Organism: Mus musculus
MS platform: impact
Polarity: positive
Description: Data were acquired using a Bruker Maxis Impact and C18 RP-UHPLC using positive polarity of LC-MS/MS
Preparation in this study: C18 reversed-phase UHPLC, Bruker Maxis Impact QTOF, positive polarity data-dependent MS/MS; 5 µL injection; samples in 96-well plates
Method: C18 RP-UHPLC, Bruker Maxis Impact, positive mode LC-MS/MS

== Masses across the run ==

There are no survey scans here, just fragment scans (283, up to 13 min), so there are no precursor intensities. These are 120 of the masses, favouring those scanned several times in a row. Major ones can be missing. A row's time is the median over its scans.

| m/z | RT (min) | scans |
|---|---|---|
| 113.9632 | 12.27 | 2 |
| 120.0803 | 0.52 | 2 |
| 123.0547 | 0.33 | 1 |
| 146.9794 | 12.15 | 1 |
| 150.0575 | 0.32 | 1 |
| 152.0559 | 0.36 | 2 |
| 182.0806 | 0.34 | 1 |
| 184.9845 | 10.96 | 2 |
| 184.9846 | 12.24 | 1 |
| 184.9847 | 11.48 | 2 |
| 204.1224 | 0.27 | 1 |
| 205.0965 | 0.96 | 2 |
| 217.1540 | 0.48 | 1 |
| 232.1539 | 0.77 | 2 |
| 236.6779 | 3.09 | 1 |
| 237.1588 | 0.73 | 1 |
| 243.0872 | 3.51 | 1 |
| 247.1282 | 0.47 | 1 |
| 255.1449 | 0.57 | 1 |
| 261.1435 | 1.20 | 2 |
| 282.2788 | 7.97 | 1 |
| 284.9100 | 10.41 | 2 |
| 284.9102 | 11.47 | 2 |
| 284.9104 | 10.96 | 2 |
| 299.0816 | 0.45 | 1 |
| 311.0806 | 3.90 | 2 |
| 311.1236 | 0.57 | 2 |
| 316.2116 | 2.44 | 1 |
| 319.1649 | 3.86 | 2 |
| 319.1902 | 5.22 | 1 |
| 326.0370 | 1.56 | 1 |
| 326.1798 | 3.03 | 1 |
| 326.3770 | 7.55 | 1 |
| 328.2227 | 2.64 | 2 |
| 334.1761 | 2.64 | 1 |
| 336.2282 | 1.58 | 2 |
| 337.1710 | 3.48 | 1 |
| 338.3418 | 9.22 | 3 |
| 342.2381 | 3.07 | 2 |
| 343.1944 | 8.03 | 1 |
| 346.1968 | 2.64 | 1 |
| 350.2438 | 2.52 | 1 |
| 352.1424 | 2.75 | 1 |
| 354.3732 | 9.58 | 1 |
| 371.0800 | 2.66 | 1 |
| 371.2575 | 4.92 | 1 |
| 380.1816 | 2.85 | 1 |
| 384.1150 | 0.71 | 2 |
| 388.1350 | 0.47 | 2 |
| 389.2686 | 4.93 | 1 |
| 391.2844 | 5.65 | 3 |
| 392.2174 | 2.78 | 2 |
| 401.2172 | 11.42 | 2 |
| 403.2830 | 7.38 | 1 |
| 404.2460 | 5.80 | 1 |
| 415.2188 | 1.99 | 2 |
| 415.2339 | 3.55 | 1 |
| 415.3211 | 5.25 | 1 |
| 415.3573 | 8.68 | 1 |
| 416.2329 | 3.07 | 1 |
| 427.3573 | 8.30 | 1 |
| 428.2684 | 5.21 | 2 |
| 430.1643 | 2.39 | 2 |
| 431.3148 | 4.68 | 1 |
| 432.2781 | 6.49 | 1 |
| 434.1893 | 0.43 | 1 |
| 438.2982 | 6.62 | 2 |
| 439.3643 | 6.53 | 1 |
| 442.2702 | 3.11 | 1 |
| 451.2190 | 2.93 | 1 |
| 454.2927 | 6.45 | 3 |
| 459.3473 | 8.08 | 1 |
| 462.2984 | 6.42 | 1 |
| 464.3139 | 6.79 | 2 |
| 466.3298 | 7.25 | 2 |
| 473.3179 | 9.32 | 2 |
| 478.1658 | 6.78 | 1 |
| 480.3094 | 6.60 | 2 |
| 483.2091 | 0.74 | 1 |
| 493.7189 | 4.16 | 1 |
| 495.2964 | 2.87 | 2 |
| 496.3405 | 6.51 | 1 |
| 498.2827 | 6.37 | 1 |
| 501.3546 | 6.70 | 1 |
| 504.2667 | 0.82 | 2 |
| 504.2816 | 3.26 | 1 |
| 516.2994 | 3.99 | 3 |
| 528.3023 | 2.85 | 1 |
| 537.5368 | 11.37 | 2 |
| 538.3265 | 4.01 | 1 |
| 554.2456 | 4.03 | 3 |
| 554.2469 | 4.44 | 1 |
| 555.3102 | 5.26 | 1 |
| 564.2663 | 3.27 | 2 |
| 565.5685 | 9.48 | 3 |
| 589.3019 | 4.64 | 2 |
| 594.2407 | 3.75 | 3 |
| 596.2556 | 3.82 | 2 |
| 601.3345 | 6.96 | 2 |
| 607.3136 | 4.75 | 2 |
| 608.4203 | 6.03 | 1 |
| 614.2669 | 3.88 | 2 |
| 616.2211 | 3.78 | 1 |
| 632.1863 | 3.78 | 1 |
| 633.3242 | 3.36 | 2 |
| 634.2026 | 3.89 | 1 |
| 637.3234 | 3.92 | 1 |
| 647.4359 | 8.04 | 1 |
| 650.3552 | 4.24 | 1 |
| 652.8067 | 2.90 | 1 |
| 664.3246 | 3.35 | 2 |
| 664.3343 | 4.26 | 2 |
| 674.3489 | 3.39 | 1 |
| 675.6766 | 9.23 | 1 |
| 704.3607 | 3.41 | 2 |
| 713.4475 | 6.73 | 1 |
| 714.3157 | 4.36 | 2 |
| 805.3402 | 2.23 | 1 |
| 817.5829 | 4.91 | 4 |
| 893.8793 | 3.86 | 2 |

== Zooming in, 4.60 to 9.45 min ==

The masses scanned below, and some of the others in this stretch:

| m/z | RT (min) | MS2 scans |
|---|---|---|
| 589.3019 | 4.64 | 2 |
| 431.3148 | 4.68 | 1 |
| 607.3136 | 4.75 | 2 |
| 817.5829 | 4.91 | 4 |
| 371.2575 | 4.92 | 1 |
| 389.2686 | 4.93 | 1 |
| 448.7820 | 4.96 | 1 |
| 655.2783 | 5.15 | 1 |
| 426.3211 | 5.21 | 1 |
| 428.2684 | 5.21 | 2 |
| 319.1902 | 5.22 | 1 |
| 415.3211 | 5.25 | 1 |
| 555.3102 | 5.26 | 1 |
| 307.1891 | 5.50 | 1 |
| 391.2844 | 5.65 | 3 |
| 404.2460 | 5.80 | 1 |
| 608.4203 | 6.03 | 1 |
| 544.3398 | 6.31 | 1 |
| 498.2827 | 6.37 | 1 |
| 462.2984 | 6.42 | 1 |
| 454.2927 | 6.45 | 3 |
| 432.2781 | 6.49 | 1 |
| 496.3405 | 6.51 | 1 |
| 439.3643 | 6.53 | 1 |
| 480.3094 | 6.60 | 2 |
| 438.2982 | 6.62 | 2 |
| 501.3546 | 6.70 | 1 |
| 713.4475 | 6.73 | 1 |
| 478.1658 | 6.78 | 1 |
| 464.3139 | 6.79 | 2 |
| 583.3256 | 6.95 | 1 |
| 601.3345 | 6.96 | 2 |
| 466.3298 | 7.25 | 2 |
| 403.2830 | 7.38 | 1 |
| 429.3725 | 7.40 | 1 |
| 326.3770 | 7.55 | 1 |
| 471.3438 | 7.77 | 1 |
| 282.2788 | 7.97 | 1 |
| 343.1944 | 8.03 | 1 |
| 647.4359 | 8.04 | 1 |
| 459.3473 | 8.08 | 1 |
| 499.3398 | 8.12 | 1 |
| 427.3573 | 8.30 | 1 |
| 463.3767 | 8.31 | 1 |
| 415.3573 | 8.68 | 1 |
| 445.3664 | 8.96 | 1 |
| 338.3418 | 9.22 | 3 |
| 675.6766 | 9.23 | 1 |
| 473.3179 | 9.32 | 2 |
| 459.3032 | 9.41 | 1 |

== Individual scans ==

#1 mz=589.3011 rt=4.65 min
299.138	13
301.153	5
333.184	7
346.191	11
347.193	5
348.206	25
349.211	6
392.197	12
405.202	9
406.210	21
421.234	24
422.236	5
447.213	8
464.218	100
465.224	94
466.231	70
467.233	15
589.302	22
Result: Likely formula C33H40N4O6 ([M+H]+, ion C33H41N4O6+).
Peak assignments:
  299.138 C17H19N2O3+
  301.153 C17H21N2O3+
  333.184 C23H25O2+
  348.206 C22H26N3O+
  406.210 C24H28N3O3+
  421.234 C27H33O4+
  466.231 C26H32N3O5+
  589.302 precursor
Chance of each structure for C33H40N4O6 [M+H]+:
  CC=C1C(=CC2=NC(=Cc3[nH]c(CC4NC(=O)C(CC)=C4C)c(C)c3CCC(=O)O)C(CCC(=O)O)=C2C)NC(=O)C1C (in silico) 13%
  something else 87%

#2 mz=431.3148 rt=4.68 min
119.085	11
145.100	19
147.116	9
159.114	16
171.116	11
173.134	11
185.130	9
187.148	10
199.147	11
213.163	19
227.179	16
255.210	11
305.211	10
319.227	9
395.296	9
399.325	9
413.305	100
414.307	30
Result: C27H46O6, [M+H-2H2O]+, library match (level 2). SMILES CC(CCCC(CO)C(=O)O)C1CCC2C3C(O)CC4CC(O)CCC4(C)C3CC(O)C12C.
Peak assignments:
  119.085 C9H11+
  145.100 C11H13+
  147.116 C11H15+
  171.116 C13H15+
  187.148 C14H19+
  199.147 C15H19+
  213.163 C16H21+
  227.179 C17H23+
  255.210 C19H27+
  305.211 C19H29O3+
  413.305 C27H41O3+

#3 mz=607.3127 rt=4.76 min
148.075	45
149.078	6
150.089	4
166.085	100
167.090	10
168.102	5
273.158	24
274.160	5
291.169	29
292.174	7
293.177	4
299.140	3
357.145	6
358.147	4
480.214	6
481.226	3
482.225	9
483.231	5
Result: Likely formula C33H42N4O7 ([M+H]+, ion C33H43N4O7+).
Peak assignments:
  148.075 C9H10NO+
  166.085 C9H12NO2+
  273.158 C16H21N2O2+
  291.169 C16H23N2O3+
  480.214 C31H30NO4+
  482.225 C26H32N3O6+

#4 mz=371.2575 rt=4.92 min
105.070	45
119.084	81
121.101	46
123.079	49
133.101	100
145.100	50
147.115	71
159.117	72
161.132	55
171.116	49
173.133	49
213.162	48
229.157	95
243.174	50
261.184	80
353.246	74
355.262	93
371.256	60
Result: Ion formula C24H35O3+; adduct and structure open.
Peak assignments:
  105.070 C8H9+
  119.084 C9H11+
  121.101 C9H13+
  133.101 C10H13+
  145.100 C11H13+
  147.115 C11H15+
  159.117 C12H15+
  161.132 C12H17+
  171.116 C13H15+
  213.162 C16H21+
  229.157 C16H21O+
  243.174 C17H23O+
  261.184 C17H25O2+
  353.246 C24H33O2+
  371.256 precursor

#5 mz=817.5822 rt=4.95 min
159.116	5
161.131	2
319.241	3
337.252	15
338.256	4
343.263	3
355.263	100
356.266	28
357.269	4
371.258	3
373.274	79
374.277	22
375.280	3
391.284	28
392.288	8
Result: Ion formula C48H81O10+; adduct and structure open.
Peak assignments:
  159.116 C12H15+
  337.252 C24H33O+
  355.263 C24H35O2+
  373.274 C24H37O3+
  391.284 C24H39O4+

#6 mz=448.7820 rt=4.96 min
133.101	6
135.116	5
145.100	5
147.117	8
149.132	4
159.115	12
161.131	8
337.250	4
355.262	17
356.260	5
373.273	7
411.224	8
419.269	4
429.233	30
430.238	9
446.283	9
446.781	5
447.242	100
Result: Fragments with one fitting formula: 161.131 C12H17+, 159.115 C12H15+, 145.100 C11H13+, 133.101 C10H13+.

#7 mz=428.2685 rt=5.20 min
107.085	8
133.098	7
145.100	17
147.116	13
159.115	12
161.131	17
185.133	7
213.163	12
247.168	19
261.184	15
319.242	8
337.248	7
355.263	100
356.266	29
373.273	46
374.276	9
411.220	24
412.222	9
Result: Fragments with one fitting formula: 147.116 C11H15+, 145.100 C11H13+, 107.085 C8H11+.

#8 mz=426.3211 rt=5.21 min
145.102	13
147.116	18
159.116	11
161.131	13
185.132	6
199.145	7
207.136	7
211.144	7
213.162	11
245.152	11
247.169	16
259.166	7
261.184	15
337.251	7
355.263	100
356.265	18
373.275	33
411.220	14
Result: Ion formula C24H44NO5+; adduct and structure open. A better scan would help confirm this.

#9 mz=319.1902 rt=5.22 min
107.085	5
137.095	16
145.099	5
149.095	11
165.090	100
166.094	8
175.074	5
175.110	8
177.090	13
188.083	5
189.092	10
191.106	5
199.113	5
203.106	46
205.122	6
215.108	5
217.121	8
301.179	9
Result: Likely formula C19H26O4 ([M+H]+, ion C19H27O4+).
Peak assignments:
  107.085 C8H11+
  137.095 C9H13O+
  149.095 C10H13O+
  165.090 C10H13O2+
  175.074 C11H11O2+
  177.090 C11H13O2+
  191.106 C12H15O2+
  203.106 C13H15O2+
  205.122 C13H17O2+
  217.121 C14H17O2+
  301.179 C19H25O3+
Chance of each structure for C19H26O4 [M+H]+:
  Cc1c(C)c2c(c(C)c1O)C=CC(C)(CCCC(C)C(=O)O)O2 (in silico) 12%
  something else 88%

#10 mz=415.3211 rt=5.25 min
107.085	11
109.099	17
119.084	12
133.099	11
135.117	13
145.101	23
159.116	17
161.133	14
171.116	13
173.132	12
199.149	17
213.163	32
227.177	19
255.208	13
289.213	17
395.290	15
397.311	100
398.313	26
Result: Ion formula C27H43O3+; adduct and structure open. A better scan would help confirm this.

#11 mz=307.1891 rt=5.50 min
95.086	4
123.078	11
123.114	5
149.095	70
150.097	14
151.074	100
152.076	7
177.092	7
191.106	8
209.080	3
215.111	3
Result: Likely formula C18H26O4 ([M+H]+, ion C18H27O4+). A better scan would help confirm this.
Peak assignments:
  95.086 C7H11+
  149.095 C10H13O+
  151.074 C9H11O2+
  191.106 C12H15O2+
Chance of each structure for C18H26O4 [M+H]+:
  5'-Carboxy-gamma-chromanol, Cc1c(O)cc2c(c1C)OC(C)(CCCC(C)C(=O)O)CC2 34%
  something else 66%

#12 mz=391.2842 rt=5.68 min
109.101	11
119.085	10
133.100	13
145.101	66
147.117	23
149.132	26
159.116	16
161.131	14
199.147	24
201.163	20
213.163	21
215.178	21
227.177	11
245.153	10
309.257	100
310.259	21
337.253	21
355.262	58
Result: [M+H]+ of 12-Ketolithocholic acid (C24H38O4); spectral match. CC(CCC(=O)O)C1CCC2C3CCC4CC(O)CCC4(C)C3CC(=O)C12C.
Peak assignments:
  109.101 C8H13+
  119.085 C9H11+
  133.100 C10H13+
  145.101 C11H13+
  147.117 C11H15+
  149.132 C11H17+
  159.116 C12H15+
  161.131 C12H17+
  199.147 C15H19+
  201.163 C15H21+
  213.163 C16H21+
  215.178 C16H23+
  245.153 C16H21O2+
  309.257 C23H33+
  355.262 C24H35O2+

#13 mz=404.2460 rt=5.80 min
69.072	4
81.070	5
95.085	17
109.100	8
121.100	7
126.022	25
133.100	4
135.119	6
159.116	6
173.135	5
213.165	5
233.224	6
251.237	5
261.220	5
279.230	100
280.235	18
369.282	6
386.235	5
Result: A weak lead: FA 18:2;O amide of taurine, C20H37NO5S, [M+H]+.
Peak assignments:
  81.070 C6H9+
  95.085 C7H11+
  121.100 C9H13+
  126.022 C2H8NO3S+
  159.116 C12H15+
  173.135 C10H21S+
  213.165 C13H25S+
  251.237 C17H31O+
  261.220 C18H29O+
  279.230 C18H31O2+
  386.235 C20H36NO4S+

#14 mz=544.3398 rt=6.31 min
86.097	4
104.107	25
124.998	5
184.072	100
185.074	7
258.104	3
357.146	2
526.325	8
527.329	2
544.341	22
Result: LPC 20:4, C28H50NO7P, [M+H]+; lysophosphatidylcholine by its class-specific fragments.
Peak assignments:
  104.107 C5H14NO+
  184.072 C5H15NO4P+
  526.325 C28H49NO6P+
  544.341 precursor

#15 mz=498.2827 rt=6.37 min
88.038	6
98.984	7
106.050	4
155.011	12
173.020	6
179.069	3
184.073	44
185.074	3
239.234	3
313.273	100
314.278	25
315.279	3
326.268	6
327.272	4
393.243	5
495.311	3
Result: Likely the lipid LPS 16:0 (C22H44NO9P, [M+H]+).
Peak assignments:
  88.038 C3H6NO2+
  98.984 H4O4P+
  155.011 C3H8O5P+
  173.020 C3H10O6P+
  184.073 C5H15NO4P+
  313.273 C19H37O3+
  326.268 C19H36NO3+

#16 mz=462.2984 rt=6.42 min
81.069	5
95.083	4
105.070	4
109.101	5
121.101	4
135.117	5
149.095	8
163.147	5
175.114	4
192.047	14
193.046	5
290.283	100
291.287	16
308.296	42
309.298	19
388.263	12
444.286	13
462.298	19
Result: Likely the lipid LPE O-18:3 (C23H44NO6P, [M+H]+).
Peak assignments:
  81.069 C6H9+
  105.070 C8H9+
  109.101 C8H13+
  121.101 C9H13+
  135.117 C10H15+
  149.095 C10H13O+
  163.147 C12H19+
  290.283 C20H36N+
  444.286 C23H43NO5P+
  462.298 precursor

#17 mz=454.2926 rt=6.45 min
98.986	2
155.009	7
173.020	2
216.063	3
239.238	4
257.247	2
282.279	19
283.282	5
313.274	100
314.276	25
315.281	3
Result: LPE 16:0, C21H44NO7P, [M+H]+; lysophosphatidylethanolamine by its class-specific fragments.
Peak assignments:
  155.009 C3H8O5P+
  282.279 C18H36NO+
  313.274 C19H37O3+

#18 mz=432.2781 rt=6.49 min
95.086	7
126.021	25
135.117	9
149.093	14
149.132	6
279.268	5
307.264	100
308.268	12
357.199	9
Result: Fragments with one fitting formula: 149.132 C11H17+, 135.117 C10H15+.

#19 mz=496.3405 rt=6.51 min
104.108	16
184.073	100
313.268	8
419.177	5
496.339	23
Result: Ion formula C24H51NO7P+; adduct and structure open.
Peak assignments:
  104.108 C5H14NO+
  184.073 C5H15NO4P+
  496.339 precursor

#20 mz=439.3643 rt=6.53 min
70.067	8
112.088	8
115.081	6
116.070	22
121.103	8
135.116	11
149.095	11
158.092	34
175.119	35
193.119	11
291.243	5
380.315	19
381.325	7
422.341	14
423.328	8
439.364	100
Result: Likely the lipid FA 18:1 amide of arginine (C24H46N4O3, [M+H]+).
Peak assignments:
  116.070 C5H10NO2+
  135.116 C10H15+
  149.095 C10H13O+
  158.092 C6H12N3O2+
  175.119 C6H15N4O2+
  193.119 C10H15N3O+•
  380.315 C23H42NO3+
  439.364 precursor

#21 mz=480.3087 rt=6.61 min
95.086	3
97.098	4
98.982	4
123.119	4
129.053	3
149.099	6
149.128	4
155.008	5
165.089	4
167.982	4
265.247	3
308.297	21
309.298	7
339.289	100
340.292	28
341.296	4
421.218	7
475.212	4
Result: Lipid: LPE 18:1 (C23H46NO7P, [M+H]+). Double-bond position and branching are not determined.
Peak assignments:
  339.289 C21H39O3+

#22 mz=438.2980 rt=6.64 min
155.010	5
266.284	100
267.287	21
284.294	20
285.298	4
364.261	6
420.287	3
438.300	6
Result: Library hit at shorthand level: LPE O-16:1 | C21H44NO6P | [M+H]+.
Peak assignments:
  155.010 C3H8O5P+
  266.284 C18H36N+
  284.294 C18H38NO+
  364.261 C18H39NO4P+
  420.287 C21H43NO5P+
  438.300 precursor

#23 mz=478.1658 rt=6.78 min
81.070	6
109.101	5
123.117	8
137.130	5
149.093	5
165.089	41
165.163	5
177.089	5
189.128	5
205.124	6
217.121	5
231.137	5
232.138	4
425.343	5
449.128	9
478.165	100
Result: Fragments with one fitting formula: 165.163 C12H21+, 109.101 C8H13+, 81.070 C6H9+.

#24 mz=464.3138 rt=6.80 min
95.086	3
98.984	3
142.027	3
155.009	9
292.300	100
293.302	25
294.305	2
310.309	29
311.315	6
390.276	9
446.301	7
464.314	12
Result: Likely formula C23H46NO6P ([M+H]+, ion C23H47NO6P+).
Peak assignments:
  292.300 C20H38N+
  310.309 C20H40NO+
  390.276 C20H41NO4P+
  446.301 C23H45NO5P+
  464.314 precursor
Chance of each structure for C23H46NO6P [M+H]+:
  CCCCCC=CCC=CCCCCCCCCNCCOP(=O)(O)OCC(O)CO (in silico) 14%
  something else 86%

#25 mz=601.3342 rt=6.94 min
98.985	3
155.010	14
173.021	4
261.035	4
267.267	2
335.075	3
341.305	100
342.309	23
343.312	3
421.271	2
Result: Likely the lipid LPI 18:0 (C27H53O12P, [M+H]+).
Peak assignments:
  155.010 C3H8O5P+
  261.035 C6H14O9P+
  341.305 C21H41O3+

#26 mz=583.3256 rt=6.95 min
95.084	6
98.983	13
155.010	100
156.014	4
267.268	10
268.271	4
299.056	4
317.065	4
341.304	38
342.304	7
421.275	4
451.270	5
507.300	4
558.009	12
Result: Likely the lipid LPI 18:0 (C27H53O12P, [M+H-H2O]+).
Peak assignments:
  95.084 C7H11+
  98.983 H4O4P+
  155.010 C3H8O5P+
  267.268 C18H35O+
  341.304 C21H41O3+

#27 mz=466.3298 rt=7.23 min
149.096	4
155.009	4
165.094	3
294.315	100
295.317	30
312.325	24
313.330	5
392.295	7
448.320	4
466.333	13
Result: Likely formula C23H48NO6P ([M+H]+, ion C23H49NO6P+).
Peak assignments:
  294.315 C20H40N+
  312.325 C20H42NO+
Chance of each structure for C23H48NO6P [M+H]+:
  CCCCCCCCC=CCCCCCCCCNCCOP(=O)(O)OCC(O)CO (in silico) 9%
  something else 91%

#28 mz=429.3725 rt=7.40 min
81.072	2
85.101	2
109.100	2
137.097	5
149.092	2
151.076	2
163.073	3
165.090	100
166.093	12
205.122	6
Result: Likely formula C29H48O2 ([M+H]+, ion C29H49O2+).
Peak assignments:
  165.090 C10H13O2+
  205.122 C13H17O2+
Chance of each structure for C29H48O2 [M+H]+:
  Cc1c(C)c2c(c(C)c1O)CCC(C)(C=CCC(C)CCCC(C)CCCC(C)C)O2 19%
  Cc1c(C)c2c(c(C)c1O)CCC(C)(CCCC(C)CCCC(C)CCC1CC1C)O2 5%
  C=C(C)C(CCC(C)CCCC(C)C)CCC1(C)CCc2c(C)c(O)c(C)c(C)c2O1 4%
  CCCCCCCCCCCCCC=CCC1(C)CCc2c(C)c(O)c(C)c(C)c2O1 3%
  something else 69%

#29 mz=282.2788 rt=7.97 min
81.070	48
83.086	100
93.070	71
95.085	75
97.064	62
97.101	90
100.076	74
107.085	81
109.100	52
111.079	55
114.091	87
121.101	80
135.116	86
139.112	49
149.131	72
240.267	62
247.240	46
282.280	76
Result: C18H35NO, seen as [M+H]+: FA 18:1 amide. Double-bond position and branching are not determined.
Peak assignments:
  81.070 C6H9+
  83.086 C6H11+
  93.070 C7H9+
  95.085 C7H11+
  97.101 C7H13+
  100.076 C5H10NO+
  107.085 C8H11+
  109.100 C8H13+
  114.091 C6H12NO+
  121.101 C9H13+
  135.116 C10H15+
  139.112 C9H15O+
  149.131 C11H17+
  240.267 C16H34N+
  247.240 C18H31+
  282.280 precursor

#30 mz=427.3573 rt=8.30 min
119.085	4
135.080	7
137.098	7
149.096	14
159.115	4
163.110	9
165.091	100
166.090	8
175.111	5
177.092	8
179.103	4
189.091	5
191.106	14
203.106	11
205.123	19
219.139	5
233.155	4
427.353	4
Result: Ion formula C29H47O2+; adduct and structure open.
Peak assignments:
  119.085 C9H11+
  135.080 C9H11O+
  149.096 C10H13O+
  159.115 C12H15+
  163.110 C11H15O+
  165.091 C10H13O2+
  175.111 C12H15O+
  189.091 C12H13O2+
  191.106 C12H15O2+
  203.106 C13H15O2+
  427.353 precursor
Chance of each structure for C29H46O2 [M+H]+:
  CC(C)=CCCC(C)=CCCC(C)CCCC1(C)CCc2c(C)c(O)c(C)c(C)c2O1 48%
  something else 52%

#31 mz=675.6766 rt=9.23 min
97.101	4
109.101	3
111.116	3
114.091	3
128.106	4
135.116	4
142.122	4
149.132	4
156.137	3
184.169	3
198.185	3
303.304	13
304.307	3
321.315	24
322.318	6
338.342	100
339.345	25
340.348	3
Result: Ion formula C44H87N2O2+; adduct and structure open.
Peak assignments:
  135.116 C10H15+
  303.304 C22H39+
  321.315 C22H41O+
  338.342 C22H44NO+

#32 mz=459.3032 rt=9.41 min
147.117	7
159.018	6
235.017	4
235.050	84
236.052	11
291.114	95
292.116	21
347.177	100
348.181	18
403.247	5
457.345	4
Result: Likely formula C28H43O3P ([M+H]+, ion C28H44O3P+).
Peak assignments:
  147.117 C11H15+
  235.050 C12H12O3P+
  291.114 C16H20O3P+
  347.177 C20H28O3P+
Chance of each structure for C28H43O3P [M+H]+:
  bis(2,4-ditert-butylphenyl) hydrogen phosphite, CC(C)(C)c1ccc(OP(O)Oc2ccc(C(C)(C)C)cc2C(C)(C)C)c(C(C)(C)C)c1 49%
  bis(3,5-ditert-butylphenyl) hydrogen phosphite, CC(C)(C)c1cc(OP(O)Oc2cc(C(C)(C)C)cc(C(C)(C)C)c2)cc(C(C)(C)C)c1 3%
  bis(3,4-ditert-butylphenyl) hydrogen phosphite, CC(C)(C)c1ccc(OP(O)Oc2ccc(C(C)(C)C)c(C(C)(C)C)c2)cc1C(C)(C)C 3%
  something else 45%

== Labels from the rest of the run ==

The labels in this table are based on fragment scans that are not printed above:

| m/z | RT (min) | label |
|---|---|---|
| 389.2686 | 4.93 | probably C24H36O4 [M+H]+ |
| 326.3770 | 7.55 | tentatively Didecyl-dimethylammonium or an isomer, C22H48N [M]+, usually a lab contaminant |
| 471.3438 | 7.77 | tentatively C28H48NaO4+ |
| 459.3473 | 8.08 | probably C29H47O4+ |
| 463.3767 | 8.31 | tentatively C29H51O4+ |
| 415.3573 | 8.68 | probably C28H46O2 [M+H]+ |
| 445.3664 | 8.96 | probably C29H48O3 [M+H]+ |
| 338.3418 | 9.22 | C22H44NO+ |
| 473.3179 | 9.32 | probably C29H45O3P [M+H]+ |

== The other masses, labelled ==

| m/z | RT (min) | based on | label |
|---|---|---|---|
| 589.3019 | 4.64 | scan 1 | probably C33H40N4O6 [M+H]+ |
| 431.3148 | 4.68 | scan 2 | putatively CC(CCCC(CO)C(=O)O)C1CCC2C3C(O)CC4CC(O)CCC4(C)C3CC(O)C12C, C27H46O6 [M+H-2H2O]+ |
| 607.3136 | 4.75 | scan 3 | probably C33H42N4O7 [M+H]+ |
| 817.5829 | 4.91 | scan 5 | C48H81O10+ |
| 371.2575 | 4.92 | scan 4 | C24H35O3+ |
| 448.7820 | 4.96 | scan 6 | unknown |
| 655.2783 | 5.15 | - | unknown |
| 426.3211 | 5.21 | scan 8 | probably C24H44NO5+ |
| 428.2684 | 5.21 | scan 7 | unknown |
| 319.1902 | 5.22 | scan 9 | probably C19H26O4 [M+H]+ |
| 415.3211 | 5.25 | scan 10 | probably C27H43O3+ |
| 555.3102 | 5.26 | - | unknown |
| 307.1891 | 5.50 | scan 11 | probably C18H26O4 [M+H]+ |
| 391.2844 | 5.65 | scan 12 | putatively 12-Ketolithocholic acid, C24H38O4 [M+H]+ |
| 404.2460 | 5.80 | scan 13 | tentatively FA 18:2;O amide of taurine, C20H37NO5S [M+H]+ |
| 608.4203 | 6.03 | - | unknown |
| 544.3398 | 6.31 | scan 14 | LPC 20:4, C28H50NO7P [M+H]+ |
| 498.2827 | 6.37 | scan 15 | likely LPS 16:0, C22H44NO9P [M+H]+ |
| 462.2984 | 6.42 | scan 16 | likely LPE O-18:3, C23H44NO6P [M+H]+ |
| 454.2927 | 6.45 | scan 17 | LPE 16:0, C21H44NO7P [M+H]+ |
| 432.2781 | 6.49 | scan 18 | unknown |
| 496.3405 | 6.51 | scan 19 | C24H51NO7P+ |
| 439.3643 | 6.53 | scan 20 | likely FA 18:1 amide of arginine, C24H46N4O3 [M+H]+ |
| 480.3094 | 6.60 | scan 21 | LPE 18:1, C23H46NO7P [M+H]+ |
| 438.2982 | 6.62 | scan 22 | putatively LPE O-16:1, C21H44NO6P [M+H]+ |
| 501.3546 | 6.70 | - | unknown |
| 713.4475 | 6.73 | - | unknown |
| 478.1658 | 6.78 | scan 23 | unknown |
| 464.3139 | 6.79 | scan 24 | probably C23H46NO6P [M+H]+ |
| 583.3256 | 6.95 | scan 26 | likely LPI 18:0, C27H53O12P [M+H-H2O]+ |
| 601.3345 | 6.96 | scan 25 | likely LPI 18:0, C27H53O12P [M+H]+ |
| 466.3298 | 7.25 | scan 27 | probably C23H48NO6P [M+H]+ |
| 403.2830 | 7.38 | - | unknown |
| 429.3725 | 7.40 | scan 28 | probably C29H48O2 [M+H]+ |
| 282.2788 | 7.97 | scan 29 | putatively FA 18:1 amide, C18H35NO [M+H]+, usually a lab contaminant |
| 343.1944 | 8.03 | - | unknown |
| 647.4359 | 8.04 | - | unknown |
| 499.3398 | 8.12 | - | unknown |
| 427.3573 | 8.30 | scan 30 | C29H47O2+ |
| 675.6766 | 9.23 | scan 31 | C44H87N2O2+ |
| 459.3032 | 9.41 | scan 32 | probably C28H43O3P [M+H]+ |